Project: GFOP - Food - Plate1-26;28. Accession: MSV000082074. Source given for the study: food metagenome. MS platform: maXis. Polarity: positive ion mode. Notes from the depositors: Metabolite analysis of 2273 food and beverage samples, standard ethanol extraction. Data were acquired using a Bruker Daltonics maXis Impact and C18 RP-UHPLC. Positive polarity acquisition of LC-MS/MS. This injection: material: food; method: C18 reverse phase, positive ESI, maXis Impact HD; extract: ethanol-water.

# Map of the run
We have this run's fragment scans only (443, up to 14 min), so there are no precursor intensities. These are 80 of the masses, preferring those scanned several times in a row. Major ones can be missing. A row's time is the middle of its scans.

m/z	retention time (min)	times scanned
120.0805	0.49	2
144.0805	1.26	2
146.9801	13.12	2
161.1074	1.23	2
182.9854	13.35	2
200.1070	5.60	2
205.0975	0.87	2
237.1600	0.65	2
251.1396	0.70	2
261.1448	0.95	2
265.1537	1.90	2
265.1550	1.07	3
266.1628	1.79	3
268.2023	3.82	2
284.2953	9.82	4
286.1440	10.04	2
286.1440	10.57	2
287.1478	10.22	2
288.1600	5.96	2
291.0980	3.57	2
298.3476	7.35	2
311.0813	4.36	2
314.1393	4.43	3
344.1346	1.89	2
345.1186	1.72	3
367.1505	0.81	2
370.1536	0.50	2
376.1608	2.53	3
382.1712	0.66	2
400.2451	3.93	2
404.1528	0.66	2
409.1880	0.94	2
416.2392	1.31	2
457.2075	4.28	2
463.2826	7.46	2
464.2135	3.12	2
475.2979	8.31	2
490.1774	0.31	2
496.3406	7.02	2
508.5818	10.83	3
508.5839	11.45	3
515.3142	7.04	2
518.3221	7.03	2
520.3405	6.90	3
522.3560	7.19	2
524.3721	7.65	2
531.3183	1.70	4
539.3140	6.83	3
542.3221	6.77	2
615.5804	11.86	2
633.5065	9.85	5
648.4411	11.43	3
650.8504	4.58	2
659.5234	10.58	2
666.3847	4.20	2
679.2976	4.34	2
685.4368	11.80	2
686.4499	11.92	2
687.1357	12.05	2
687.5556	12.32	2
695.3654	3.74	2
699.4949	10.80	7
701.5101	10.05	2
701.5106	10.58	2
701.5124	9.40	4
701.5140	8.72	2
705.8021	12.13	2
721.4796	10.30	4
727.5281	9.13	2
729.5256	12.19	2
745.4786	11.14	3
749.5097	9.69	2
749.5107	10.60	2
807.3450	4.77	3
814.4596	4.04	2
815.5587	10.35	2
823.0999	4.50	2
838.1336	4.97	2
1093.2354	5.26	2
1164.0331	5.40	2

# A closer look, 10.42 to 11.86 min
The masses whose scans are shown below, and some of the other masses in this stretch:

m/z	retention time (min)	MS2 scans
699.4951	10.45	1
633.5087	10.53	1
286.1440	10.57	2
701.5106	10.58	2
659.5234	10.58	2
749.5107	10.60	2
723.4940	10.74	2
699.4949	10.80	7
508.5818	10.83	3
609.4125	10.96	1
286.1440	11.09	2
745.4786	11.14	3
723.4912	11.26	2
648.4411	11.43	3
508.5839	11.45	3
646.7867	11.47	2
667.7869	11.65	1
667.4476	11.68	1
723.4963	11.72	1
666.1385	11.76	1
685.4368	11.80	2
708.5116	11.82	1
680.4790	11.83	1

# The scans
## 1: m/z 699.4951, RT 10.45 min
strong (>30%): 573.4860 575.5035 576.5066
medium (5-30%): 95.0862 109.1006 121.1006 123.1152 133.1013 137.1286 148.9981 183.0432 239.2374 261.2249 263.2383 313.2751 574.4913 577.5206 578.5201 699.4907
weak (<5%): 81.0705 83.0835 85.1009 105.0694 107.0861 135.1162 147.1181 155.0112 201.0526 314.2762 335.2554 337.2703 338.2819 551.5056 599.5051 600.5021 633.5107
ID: Ion formula probably C39H72O8P+. Another ion of the same compound would help confirm this. (p = 0.68).
Fragment ions:
81.0705 C6H9+
95.0862 C7H11+
109.1006 C8H13+
121.1006 C9H13+
133.1013 C10H13+
135.1162 C10H15+
183.0432 C12H7O2+
201.0526 C5H14O6P+
239.2374 C16H31O+
573.4860 C37H65O4+
575.5035 C37H67O4+
577.5206 C37H69O4+
599.5051 C39H67O4+
699.4907 precursor

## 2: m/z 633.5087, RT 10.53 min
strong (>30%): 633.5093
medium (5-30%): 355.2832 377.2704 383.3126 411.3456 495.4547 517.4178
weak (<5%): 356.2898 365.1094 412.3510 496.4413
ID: Ion C37H70NaO6+, likely [M+Na]+ of C37H70O6; structure open. (p = 0.90).
Fragment ions:
383.3126 C21H44NaO4+
633.5093 precursor

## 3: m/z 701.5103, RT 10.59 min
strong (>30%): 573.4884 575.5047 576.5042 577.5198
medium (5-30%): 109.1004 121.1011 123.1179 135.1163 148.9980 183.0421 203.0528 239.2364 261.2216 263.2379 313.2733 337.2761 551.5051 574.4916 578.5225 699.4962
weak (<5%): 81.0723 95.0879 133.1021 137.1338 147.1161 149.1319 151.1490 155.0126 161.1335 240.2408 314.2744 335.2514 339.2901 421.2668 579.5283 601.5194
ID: [M+H]+ of C39H73O8P; a weak lead is 1-palmitoyl-2-linoleoyl-glycero-3-phosphoethanol, CCCCCC=CCC=CCCCCCCCC(=O)OC(COC(=O)CCCCCCCCCCCCCCC)COP(=O)(O)OCC or something close to it. (p = 0.54).
Fragment ions:
109.1004 C8H13+
121.1011 C9H13+
135.1163 C10H15+
183.0421 C5H12O5P+
239.2364 C16H31O+
261.2216 C18H29O+
263.2379 C18H31O+
313.2733 C19H37O3+
551.5051 C35H67O4+
573.4884 C37H65O4+
575.5047 C37H67O4+
577.5198 C37H69O4+

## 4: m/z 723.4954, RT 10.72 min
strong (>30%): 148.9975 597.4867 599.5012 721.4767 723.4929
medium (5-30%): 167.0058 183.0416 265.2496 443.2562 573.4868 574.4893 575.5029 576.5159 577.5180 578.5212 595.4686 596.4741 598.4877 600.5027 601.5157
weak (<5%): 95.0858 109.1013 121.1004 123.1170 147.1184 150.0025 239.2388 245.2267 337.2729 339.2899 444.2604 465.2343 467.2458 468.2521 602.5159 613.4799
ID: Ion C41H72O8P+, likely [M+H]+ of C41H71O8P; structure open. A better scan would help confirm this. (p = 0.86).
Fragment ions:
109.1013 C8H13+
121.1004 C9H13+
183.0416 C5H12O5P+
443.2562 C23H40O6P+
573.4868 C37H65O4+
575.5029 C37H67O4+
577.5180 C37H69O4+
599.5012 C39H67O4+
601.5157 C39H69O4+
723.4929 precursor

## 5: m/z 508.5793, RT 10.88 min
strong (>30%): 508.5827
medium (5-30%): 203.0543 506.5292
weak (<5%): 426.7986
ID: Ion formula probably C35H74N+. A better scan would help confirm this.

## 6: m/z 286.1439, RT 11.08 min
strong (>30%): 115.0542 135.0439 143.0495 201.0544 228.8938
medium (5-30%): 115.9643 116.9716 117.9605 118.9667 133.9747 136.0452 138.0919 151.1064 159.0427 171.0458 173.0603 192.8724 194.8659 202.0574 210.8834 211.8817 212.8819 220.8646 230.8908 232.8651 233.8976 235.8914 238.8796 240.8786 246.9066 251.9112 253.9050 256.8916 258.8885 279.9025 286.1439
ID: The ion is C17H20NO3+.

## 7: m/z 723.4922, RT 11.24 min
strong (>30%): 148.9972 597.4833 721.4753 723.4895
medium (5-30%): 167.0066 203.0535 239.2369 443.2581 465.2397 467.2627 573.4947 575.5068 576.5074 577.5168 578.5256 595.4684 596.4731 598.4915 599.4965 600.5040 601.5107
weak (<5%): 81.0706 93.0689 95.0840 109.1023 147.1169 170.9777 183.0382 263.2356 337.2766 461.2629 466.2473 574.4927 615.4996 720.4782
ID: [M+Na]+ of C39H73O8P; a weak lead is 1-palmitoyl-2-linoleoyl-glycero-3-phosphoethanol, CCCCCC=CCC=CCCCCCCCC(=O)OC(COC(=O)CCCCCCCCCCCCCCC)COP(=O)(O)OCC or something close to it. A better scan would help confirm this. (p = 0.56).
Fragment ions:
148.9972 C2H7NaO4P+
239.2369 C16H31O+
461.2629 C21H43NaO7P+
598.4915 C37H67NaO4+•
615.4996 C39H67O5+
723.4895 precursor

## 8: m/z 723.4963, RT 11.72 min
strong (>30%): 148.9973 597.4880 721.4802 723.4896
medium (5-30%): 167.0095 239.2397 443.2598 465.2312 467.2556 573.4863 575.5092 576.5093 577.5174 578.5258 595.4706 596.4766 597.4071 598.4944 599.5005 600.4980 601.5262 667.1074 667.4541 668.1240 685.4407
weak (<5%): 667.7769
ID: [M+Na]+ of C39H73O8P; a weak lead is CCCCCC=CCC=CCCCCCCCC(=O)OCC(COP(=O)(O)OCC)OC(=O)CCCCCCCCCCCCCCC or something close to it. (p = 0.52). Class: Glycerophospholipids.
Fragment ions:
148.9973 C2H7NaO4P+
598.4944 C37H67NaO4+•
599.5005 C37H68NaO4+
723.4896 precursor

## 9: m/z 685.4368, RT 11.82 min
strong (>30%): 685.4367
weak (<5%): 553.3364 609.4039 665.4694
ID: Ion formula probably C42H63NaO4P+. Another ion of the same compound would help confirm this.

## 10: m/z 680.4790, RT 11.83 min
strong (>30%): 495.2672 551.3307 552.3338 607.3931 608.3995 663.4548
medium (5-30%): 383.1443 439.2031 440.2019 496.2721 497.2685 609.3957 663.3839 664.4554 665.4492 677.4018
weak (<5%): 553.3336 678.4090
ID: Ion formula probably C42H67NO4P+. (p = 0.86).
Fragment ions:
439.2031 C26H32O4P+
495.2672 C30H40O4P+
607.3931 C38H56O4P+ (C4H11N lost)
608.3995 C38H57O4P+•
663.4548 C42H64O4P+ (NH3 lost)

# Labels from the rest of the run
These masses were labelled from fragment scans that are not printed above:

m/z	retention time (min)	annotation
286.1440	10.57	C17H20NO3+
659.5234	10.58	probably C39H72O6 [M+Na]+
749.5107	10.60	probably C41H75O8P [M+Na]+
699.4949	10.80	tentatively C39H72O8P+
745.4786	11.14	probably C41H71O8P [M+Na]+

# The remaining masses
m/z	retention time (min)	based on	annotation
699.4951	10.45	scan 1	tentatively C39H72O8P+
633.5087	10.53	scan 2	probably C37H70O6 [M+Na]+
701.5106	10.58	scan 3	tentatively 1-palmitoyl-2-linoleoyl-glycero-3-phosphoethanol or an isomer, C39H73O8P [M+H]+
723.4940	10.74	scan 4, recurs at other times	probably C41H71O8P [M+H]+ (perhaps background, or a peak's tail)
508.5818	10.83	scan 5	tentatively C35H74N+
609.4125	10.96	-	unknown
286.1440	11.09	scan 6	probably C17H20NO3+
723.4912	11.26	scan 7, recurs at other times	tentatively 1-palmitoyl-2-linoleoyl-glycero-3-phosphoethanol or an isomer, C39H73O8P [M+Na]+ (perhaps background, or a peak's tail)
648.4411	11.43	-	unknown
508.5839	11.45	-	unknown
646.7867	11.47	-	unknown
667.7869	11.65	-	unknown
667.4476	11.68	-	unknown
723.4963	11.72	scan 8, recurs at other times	tentatively CCCCCC=CCC=CCCCCCCCC(=O)OCC(COP(=O)(O)OCC)OC(=O)CCCCCCCCCCCCCCC or an isomer, C39H73O8P [M+Na]+ (perhaps background, or a peak's tail)
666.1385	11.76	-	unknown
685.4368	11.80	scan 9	tentatively C42H63NaO4P+
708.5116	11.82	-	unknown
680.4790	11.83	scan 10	tentatively C42H67NO4P+